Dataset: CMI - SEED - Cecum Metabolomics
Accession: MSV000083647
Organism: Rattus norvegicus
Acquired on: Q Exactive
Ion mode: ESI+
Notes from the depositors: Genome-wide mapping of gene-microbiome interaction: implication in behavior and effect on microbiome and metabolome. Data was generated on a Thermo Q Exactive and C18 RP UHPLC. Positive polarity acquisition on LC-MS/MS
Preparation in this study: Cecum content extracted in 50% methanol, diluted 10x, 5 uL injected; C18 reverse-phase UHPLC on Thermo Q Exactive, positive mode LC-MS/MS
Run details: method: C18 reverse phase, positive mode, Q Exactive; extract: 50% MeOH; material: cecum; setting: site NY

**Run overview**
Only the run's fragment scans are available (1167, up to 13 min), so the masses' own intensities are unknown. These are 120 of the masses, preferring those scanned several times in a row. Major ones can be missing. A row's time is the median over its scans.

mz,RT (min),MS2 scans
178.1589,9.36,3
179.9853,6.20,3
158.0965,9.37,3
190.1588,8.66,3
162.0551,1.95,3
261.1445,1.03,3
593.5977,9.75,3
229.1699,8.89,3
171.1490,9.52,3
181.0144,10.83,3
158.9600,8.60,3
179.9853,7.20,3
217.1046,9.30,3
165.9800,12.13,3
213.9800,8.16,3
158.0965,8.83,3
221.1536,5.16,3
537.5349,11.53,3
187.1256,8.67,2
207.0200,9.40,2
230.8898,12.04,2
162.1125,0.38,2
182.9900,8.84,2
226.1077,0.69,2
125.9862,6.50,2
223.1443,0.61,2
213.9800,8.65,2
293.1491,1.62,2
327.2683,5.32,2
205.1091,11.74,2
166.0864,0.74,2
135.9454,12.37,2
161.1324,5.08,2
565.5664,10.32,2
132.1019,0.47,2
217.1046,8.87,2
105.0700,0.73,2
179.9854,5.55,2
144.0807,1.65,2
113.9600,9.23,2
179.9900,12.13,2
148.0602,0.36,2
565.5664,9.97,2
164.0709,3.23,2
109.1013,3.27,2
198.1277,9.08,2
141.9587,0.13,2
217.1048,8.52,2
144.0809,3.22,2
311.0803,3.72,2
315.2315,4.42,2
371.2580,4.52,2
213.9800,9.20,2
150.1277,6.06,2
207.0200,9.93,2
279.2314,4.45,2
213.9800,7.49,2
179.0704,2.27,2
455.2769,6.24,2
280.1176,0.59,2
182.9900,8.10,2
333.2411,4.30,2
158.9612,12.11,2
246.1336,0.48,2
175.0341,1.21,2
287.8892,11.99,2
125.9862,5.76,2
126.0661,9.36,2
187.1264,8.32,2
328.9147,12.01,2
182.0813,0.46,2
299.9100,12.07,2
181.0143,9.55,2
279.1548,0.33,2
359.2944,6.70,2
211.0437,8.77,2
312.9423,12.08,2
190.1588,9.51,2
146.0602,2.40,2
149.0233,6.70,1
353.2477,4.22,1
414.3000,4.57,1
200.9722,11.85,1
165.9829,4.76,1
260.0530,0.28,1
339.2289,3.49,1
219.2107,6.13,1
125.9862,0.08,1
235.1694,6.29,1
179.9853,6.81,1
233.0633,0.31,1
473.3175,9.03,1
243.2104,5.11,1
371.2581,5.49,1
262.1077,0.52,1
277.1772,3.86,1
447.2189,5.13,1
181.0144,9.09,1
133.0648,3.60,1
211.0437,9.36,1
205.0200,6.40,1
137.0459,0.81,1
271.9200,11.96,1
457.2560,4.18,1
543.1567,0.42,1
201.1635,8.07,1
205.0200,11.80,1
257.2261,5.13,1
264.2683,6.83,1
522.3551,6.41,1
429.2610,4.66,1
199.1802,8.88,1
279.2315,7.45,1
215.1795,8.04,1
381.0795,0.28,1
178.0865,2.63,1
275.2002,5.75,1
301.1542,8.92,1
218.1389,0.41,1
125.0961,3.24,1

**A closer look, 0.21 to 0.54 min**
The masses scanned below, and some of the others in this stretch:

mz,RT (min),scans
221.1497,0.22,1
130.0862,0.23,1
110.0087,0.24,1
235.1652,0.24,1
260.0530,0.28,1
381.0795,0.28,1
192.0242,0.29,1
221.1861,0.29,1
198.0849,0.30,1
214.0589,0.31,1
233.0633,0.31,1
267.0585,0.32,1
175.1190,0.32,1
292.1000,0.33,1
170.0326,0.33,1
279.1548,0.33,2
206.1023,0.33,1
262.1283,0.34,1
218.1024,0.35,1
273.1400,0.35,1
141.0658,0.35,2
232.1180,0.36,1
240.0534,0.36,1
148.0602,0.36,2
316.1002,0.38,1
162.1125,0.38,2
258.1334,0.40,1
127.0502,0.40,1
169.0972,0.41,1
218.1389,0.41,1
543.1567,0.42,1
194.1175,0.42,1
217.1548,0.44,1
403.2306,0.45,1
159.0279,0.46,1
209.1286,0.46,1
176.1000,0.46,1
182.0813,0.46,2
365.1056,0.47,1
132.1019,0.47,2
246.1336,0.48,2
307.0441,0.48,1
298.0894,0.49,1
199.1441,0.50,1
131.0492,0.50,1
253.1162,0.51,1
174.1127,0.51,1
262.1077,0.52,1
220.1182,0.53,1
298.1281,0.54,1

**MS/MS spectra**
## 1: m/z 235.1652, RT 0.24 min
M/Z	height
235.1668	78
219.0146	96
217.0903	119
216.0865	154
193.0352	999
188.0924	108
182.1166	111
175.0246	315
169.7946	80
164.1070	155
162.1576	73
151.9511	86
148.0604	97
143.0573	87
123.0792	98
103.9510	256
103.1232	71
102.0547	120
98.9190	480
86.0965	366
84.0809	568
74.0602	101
The ion is C10H23N2O4+. This scan alone may not settle the call. Some main peaks are unassigned, so the spectrum may be mixed.

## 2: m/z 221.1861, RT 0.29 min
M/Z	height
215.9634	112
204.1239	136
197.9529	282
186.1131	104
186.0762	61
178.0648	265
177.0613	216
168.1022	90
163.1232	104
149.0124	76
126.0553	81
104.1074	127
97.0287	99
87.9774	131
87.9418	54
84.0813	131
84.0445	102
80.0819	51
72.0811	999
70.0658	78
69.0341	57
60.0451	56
Fragments with one fitting formula: 104.1074 C5H14NO+, 72.0811 C4H10N+.

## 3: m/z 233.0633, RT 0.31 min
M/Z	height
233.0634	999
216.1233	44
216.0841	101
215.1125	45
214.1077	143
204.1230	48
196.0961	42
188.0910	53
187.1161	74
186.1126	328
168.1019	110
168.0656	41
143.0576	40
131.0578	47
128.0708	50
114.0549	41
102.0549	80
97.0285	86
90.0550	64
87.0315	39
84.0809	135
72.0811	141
Fragments with one fitting formula: 168.0656 C8H10NO3+, 128.0708 C6H10NO2+, 114.0549 C5H8NO2+, 102.0549 C4H8NO2+, 97.0285 C5H5O2+, 90.0550 C3H8NO2+.

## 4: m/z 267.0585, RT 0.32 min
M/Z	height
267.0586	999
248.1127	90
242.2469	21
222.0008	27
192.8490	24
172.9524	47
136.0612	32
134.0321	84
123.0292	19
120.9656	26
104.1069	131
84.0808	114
Possibly a dimer of the ion at 134.0321. Precursor loses C2H7N to 222.0008. Fragments with one fitting formula: 84.0808 C5H10N+.

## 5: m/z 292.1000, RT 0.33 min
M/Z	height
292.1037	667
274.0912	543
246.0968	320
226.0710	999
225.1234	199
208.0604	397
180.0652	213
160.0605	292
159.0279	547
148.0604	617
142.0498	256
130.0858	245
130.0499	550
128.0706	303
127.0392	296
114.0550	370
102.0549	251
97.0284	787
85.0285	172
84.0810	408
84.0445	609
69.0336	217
Fragments with one fitting formula: 148.0604 C5H10NO4+, 142.0498 C6H8NO3+, 130.0499 C5H8NO3+, 128.0706 C6H10NO2+, 127.0392 C6H7O3+, 114.0550 C5H8NO2+, 102.0549 C4H8NO2+, 97.0284 C5H5O2+, 85.0285 C4H5O2+, 84.0810 C5H10N+, 84.0445 C4H6NO+, 69.0336 C4H5O+.

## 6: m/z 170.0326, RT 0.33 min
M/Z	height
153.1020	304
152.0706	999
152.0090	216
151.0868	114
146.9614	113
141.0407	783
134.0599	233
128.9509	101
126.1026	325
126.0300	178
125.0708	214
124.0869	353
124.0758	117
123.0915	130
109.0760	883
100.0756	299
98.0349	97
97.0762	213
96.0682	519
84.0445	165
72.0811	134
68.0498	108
Best ion formula, uncertain: C4H9KN3O2+. Another ion of the same compound would help confirm this.

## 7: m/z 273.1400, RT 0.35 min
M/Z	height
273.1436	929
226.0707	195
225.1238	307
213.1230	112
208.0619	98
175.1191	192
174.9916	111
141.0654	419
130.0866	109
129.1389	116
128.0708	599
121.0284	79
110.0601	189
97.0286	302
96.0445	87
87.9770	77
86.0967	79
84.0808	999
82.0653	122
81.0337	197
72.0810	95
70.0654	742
Fragments with one fitting formula: 130.0866 C6H12NO2+, 129.1389 C7H17N2+, 128.0708 C6H10NO2+, 110.0601 C6H8NO+, 96.0445 C5H6NO+, 86.0967 C5H12N+, 84.0808 C5H10N+, 82.0653 C5H8N+, 72.0810 C4H10N+, 70.0654 C4H8N+.

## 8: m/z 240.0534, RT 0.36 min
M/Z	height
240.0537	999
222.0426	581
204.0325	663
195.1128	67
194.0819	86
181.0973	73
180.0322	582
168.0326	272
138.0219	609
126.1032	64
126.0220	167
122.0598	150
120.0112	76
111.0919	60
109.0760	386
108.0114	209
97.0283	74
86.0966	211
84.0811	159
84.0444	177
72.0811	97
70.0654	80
The ion is C7H14NO6S+. This scan alone may not settle the call.
Candidates for C7H15NO7S [M+H-H2O]+, with the chance of each:
O=CC(O)C(O)C(O)CNCCS(=O)(=O)O (in silico) (0.20)
none of these (0.80)
Assigned peaks:
m/z 240.0537 C7H14NO6S+ (precursor)
m/z 222.0426 C7H12NO5S+ (loss of H2O)
m/z 204.0325 C7H10NO4S+ (loss of 2 H2O)
m/z 180.0322 C5H10NO4S+ (loss of C2H4O2)
m/z 168.0326 C4H10NO4S+ (loss of C3H4O2)
m/z 138.0219 C3H8NO3S+
m/z 126.0220 C2H8NO3S+
m/z 122.0598 C7H8NO+
m/z 120.0112 C3H6NO2S+
m/z 108.0114 C2H6NO2S+
m/z 97.0283 C5H5O2+
m/z 86.0966 C5H12N+
m/z 84.0811 C5H10N+
m/z 84.0444 C4H6NO+
m/z 72.0811 C4H10N+
m/z 70.0654 C4H8N+

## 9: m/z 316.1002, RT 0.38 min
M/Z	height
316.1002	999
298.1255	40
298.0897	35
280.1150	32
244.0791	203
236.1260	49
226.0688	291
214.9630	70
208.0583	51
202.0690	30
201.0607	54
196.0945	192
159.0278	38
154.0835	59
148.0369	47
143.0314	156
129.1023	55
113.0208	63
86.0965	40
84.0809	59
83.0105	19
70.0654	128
Tentatively N-Acetylmuramic Acid, CC(=O)NC1C(O)OC(CO)C(O)C1OC(C)C(=O)O (C11H19NO8, [M+Na]+). Class: Organooxygen compounds.
Candidates for C11H19NO8 [M+Na]+, with the chance of each:
N-Acetylmuramic Acid, CC(=O)NC1C(O)OC(CO)C(O)C1OC(C)C(=O)O (0.73)
none of these (0.27)
Assigned peaks:
m/z 316.1002 C11H19NNaO8+ (precursor)
m/z 298.0897 C11H17NNaO7+ (loss of H2O)
m/z 244.0791 C8H15NNaO6+ (loss of C3H4O2)
m/z 226.0688 C8H13NNaO5+ (loss of C3H6O3)
m/z 208.0583 C8H11NNaO4+
m/z 202.0690 C6H13NNaO5+
m/z 201.0607 C5H13O8+
m/z 196.0945 C8H15NNaO3+
m/z 154.0835 C6H13NNaO2+
m/z 148.0369 C6H7NNaO2+
m/z 143.0314 C4H8NaO4+
m/z 113.0208 C3H6NaO3+
m/z 86.0965 C5H12N+
m/z 84.0809 C5H10N+
m/z 83.0105 C2H4NaO2+
m/z 70.0654 C4H8N+

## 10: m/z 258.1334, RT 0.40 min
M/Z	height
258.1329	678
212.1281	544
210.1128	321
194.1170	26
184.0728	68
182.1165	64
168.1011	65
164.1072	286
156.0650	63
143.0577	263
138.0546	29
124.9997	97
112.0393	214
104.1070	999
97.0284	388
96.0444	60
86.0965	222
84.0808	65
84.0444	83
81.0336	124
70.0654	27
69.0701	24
The ion is C12H20NO5+. Class: Carboxylic acids and derivatives. This scan alone may not settle the call.
Assigned peaks:
m/z 258.1329 C12H20NO5+ (precursor)
m/z 212.1281 C11H18NO3+ (loss of CH2O2)
m/z 210.1128 C11H16NO3+ (loss of CH4O2)
m/z 182.1165 C10H16NO2+ (loss of C2H4O3)
m/z 168.1011 C9H14NO2+ (loss of C3H6O3)
m/z 164.1072 C10H14NO+ (loss of C2H6O4)
m/z 156.0650 C7H10NO3+
m/z 112.0393 C5H6NO2+
m/z 104.1070 C5H14NO+
m/z 97.0284 C5H5O2+
m/z 96.0444 C5H6NO+
m/z 86.0965 C5H12N+
m/z 84.0808 C5H10N+
m/z 84.0444 C4H6NO+
m/z 81.0336 C5H5O+

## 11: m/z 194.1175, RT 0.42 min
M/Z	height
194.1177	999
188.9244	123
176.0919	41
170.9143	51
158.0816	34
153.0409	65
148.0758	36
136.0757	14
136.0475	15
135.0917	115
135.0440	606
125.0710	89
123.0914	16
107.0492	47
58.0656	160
Likely formula C11H16NO2 ([M]+, ion C11H16NO2+).
Candidates for C11H16NO2 [M]+, with the chance of each:
(4-carboxyphenyl)methyl-trimethylazanium, C[N+](C)(C)Cc1ccc(C(=O)O)cc1 (0.61)
(3-carboxyphenyl)methyl-trimethylazanium, C[N+](C)(C)Cc1cccc(C(=O)O)c1 (0.03)
none of these (0.36)
Assigned peaks:
m/z 194.1177 C11H16NO2+ (precursor)
m/z 148.0758 C9H10NO+ (loss of C2H6O)
m/z 135.0440 C8H7O2+ (loss of C3H9N)
m/z 107.0492 C7H7O+ (loss of C4H9NO)
m/z 58.0656 C3H8N+

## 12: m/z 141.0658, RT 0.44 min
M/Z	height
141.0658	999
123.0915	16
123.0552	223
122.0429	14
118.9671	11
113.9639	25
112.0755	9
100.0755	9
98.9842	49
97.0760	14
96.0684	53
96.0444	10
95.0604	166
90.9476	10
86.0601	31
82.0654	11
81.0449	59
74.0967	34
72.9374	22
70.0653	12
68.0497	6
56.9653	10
Likely formula C6H8N2O2 ([M+H]+, ion C6H9N2O2+).
Candidates for C6H8N2O2 [M+H]+, with the chance of each:
imidazole propionate, O=C(O)CCc1c[nH]cn1 (0.33)
none of these (0.67)
Assigned peaks:
m/z 141.0658 C6H9N2O2+ (precursor)
m/z 123.0552 C6H7N2O+ (loss of H2O)
m/z 97.0760 C5H9N2+ (loss of CO2)
m/z 96.0444 C5H6NO+ (loss of CH3NO)
m/z 95.0604 C5H7N2+ (loss of CH2O2)
m/z 86.0601 C4H8NO+ (loss of C2HNO)
m/z 82.0654 C5H8N+ (loss of CHNO2)
m/z 81.0449 C4H5N2+ (loss of C2H4O2)
m/z 70.0653 C4H8N+ (loss of C2HNO2)

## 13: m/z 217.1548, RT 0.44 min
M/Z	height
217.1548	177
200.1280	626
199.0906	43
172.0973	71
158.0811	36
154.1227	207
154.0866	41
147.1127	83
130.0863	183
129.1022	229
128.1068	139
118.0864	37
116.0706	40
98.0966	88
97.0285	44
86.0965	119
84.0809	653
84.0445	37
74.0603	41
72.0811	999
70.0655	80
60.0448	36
Tentatively Lys-C4:0, CCCC(=O)NC(CCCCN)C(=O)O (C10H20N2O3, [M+H]+). Class: Carboxylic acids and derivatives.
Candidates for C10H20N2O3 [M+H]+, with the chance of each:
Lys-C4:0, CCCC(=O)NC(CCCCN)C(=O)O (0.54)
C4:0 N-Acyl Lysine, CCCC(=O)NCCCCC(N)C(=O)O (0.04)
none of these (0.42)
Assigned peaks:
m/z 217.1548 C10H21N2O3+ (precursor)
m/z 200.1280 C10H18NO3+ (loss of NH3)
m/z 172.0973 C8H14NO3+ (loss of C2H7N)
m/z 154.1227 C9H16NO+ (loss of CH5NO2)
m/z 154.0866 C8H12NO2+
m/z 147.1127 C6H15N2O2+ (loss of C4H6O)
m/z 130.0863 C6H12NO2+ (loss of C4H9NO)
m/z 129.1022 C6H13N2O+ (loss of C4H8O2)
m/z 128.1068 C7H14NO+ (loss of C3H7NO2)
m/z 98.0966 C6H12N+
m/z 97.0285 C5H5O2+
m/z 86.0965 C5H12N+
m/z 84.0809 C5H10N+
m/z 74.0603 C3H8NO+
m/z 72.0811 C4H10N+
m/z 70.0655 C4H8N+

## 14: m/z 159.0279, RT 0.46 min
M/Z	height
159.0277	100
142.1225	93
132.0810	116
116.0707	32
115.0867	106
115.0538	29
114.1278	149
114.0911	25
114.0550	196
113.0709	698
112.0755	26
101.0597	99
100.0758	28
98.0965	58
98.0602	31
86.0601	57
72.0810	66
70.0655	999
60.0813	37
Not annotated.

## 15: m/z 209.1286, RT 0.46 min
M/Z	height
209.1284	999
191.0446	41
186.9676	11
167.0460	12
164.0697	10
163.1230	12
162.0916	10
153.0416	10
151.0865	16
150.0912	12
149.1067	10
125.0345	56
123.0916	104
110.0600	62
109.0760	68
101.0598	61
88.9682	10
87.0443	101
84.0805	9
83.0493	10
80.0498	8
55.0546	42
Best ion formula, uncertain: C11H17N2O2+.
Assigned peaks:
m/z 209.1284 C11H17N2O2+ (precursor)
m/z 164.0697 C9H10NO2+ (loss of C2H7N)
m/z 163.1230 C10H15N2+ (loss of CH2O2)
m/z 162.0916 C10H12NO+ (loss of CH5NO)
m/z 151.0865 C8H11N2O+ (loss of C3H6O)
m/z 150.0912 C9H12NO+ (loss of C2H5NO)
m/z 149.1067 C9H13N2+ (loss of C2H4O2)
m/z 125.0345 C5H5N2O2+ (loss of C6H12)
m/z 123.0916 C7H11N2+ (loss of C4H6O2)
m/z 110.0600 C6H8NO+ (loss of C5H9NO)
m/z 109.0760 C6H9N2+
m/z 101.0598 C5H9O2+
m/z 87.0443 C4H7O2+
m/z 84.0805 C5H10N+
m/z 83.0493 C5H7O+
m/z 80.0498 C5H6N+
m/z 55.0546 C4H7+

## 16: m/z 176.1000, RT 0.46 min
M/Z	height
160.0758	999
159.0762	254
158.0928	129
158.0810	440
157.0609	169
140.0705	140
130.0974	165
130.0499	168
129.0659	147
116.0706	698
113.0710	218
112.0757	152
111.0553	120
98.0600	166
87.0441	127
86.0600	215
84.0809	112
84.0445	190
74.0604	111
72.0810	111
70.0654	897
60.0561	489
No confident match or formula.

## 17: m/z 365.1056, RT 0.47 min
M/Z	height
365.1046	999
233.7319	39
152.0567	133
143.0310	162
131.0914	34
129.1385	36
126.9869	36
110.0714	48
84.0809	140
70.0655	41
Fragments with one fitting formula: 129.1385 C7H17N2+, 110.0714 C5H8N3+, 84.0809 C5H10N+, 70.0655 C4H8N+.

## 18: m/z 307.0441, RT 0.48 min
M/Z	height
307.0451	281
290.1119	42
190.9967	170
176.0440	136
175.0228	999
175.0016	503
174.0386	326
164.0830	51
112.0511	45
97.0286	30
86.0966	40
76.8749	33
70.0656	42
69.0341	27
Precursor loses C5H8O4 to 175.0016. Candidate ion formulas, none certain: C8H12N4O7P+ 0.19.

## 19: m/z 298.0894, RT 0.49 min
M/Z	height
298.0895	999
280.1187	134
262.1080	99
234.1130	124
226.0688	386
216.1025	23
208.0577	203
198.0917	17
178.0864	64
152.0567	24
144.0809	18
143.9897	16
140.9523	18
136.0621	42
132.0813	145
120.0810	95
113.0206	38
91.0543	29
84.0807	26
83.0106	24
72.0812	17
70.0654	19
Best ion formula, uncertain: C11H17NNaO7+.
Candidates for C11H17NO7 [M+Na]+, with the chance of each:
CC(O)=NC1C2OCC(O2)C(O)C1OC(C)C(=O)O (0.30)
none of these (0.70)
Assigned peaks:
m/z 298.0895 C11H17NNaO7+ (precursor)
m/z 226.0688 C8H13NNaO5+ (loss of C3H4O2)
m/z 208.0577 C8H11NNaO4+ (loss of C3H6O3)
m/z 178.0864 C10H12NO2+
m/z 144.0809 C10H10N+
m/z 143.9897 C2H3NNaO5+
m/z 132.0813 C9H10N+
m/z 120.0810 C8H10N+
m/z 113.0206 C3H6NaO3+
m/z 91.0543 C7H7+
m/z 84.0807 C5H10N+
m/z 83.0106 C2H4NaO2+
m/z 72.0812 C4H10N+
m/z 70.0654 C4H8N+

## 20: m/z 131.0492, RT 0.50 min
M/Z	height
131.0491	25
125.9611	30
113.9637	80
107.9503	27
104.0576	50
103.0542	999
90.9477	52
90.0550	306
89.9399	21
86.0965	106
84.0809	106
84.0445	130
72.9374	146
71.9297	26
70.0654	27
Precursor loses CO to 103.0542. Fragments with one fitting formula: 103.0542 C8H7+, 84.0809 C5H10N+.

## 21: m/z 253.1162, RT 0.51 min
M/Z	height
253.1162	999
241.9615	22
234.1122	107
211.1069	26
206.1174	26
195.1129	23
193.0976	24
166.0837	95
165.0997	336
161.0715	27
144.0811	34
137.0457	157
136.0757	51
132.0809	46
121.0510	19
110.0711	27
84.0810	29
Tentatively N,N'-Diacetyl-lysine, CC(=O)NCCCCC(NC(C)=O)C(=O)O (C10H18N2O4, [M+Na]+). Class: Carboxylic acids and derivatives.
Candidates for C10H18N2O4 [M+Na]+, with the chance of each:
N,N'-Diacetyl-lysine, CC(=O)NCCCCC(NC(C)=O)C(=O)O (0.69)
none of these (0.31)
Assigned peaks:
m/z 253.1162 C10H18N2NaO4+ (precursor)
m/z 211.1069 C10H15N2O3+
m/z 195.1129 C10H15N2O2+
m/z 193.0976 C10H13N2O2+
m/z 166.0837 C7H13NNaO2+ (loss of C3H5NO2)
m/z 165.0997 C7H14N2NaO+ (loss of C3H4O3)
m/z 161.0715 C9H9N2O+
m/z 136.0757 C8H10NO+
m/z 132.0809 C9H10N+
m/z 84.0810 C5H10N+

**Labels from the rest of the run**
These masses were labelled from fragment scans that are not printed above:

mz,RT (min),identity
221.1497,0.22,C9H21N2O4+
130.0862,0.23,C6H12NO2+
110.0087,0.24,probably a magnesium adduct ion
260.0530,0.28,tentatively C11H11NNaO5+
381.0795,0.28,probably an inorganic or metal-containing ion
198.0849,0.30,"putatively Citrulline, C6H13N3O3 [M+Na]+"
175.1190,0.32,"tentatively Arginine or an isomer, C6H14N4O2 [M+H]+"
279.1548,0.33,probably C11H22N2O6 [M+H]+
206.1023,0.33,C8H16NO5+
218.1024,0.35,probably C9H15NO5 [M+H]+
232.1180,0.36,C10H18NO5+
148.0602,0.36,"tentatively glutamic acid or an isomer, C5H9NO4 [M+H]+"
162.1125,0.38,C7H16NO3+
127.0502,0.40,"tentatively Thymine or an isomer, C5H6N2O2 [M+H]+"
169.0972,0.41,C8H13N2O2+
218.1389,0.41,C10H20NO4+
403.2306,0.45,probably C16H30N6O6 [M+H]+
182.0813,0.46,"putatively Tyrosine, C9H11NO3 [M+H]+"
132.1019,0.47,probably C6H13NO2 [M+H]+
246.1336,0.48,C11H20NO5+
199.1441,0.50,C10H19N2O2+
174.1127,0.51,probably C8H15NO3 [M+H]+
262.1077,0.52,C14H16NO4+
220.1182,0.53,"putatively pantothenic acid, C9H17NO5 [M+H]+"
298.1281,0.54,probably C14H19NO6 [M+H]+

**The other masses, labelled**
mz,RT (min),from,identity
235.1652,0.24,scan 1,probably C10H23N2O4+ (the spectrum may be mixed)
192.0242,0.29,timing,probably [M+2Na-H]+ of the molecule that gives 148.0602 (tentatively glutamic acid or an isomer)
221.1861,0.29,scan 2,unknown
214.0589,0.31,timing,probably [M+K]+ of the molecule that gives 198.0849 (putatively Citrulline)
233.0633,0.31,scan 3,unknown
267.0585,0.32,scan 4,unknown
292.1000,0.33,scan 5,unknown
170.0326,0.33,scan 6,tentatively C4H9KN3O2+
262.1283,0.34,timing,probably [M+H-NH3]+ of the molecule that gives 279.1548 (C11H22N2O6)
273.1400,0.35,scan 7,unknown
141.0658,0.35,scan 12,probably C6H8N2O2 [M+H]+
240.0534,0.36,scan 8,probably C7H14NO6S+
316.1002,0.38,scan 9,"tentatively N-Acetylmuramic Acid, C11H19NO8 [M+Na]+"
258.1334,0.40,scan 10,probably C12H20NO5+
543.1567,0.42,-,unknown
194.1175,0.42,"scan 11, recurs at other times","probably C11H16NO2 [M]+ (perhaps background, or a peak's tail)"
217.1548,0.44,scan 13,"tentatively Lys-C4:0, C10H20N2O3 [M+H]+"
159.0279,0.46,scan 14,unknown
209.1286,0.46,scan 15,tentatively C11H17N2O2+
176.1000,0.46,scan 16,unknown
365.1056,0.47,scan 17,unknown
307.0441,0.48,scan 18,unknown
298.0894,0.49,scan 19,tentatively C11H17NNaO7+
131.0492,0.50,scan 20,unknown
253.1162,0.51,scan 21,"tentatively N,N'-Diacetyl-lysine, C10H18N2O4 [M+Na]+"

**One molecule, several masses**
- At 0.30 min, 2 masses probably come from one molecule, putatively Citrulline (C6H13N3O3): 198.0849 [M+Na]+ and 214.0589 [M+K]+.
- At 0.33 min, 2 masses probably come from one molecule, C11H22N2O6: 279.1548 [M+H]+ and 262.1283 [M+H-NH3]+.
- At 0.36 min, 2 masses probably come from one molecule, tentatively glutamic acid or an isomer (C5H9NO4): 148.0602 [M+H]+ and 192.0242 [M+2Na-H]+.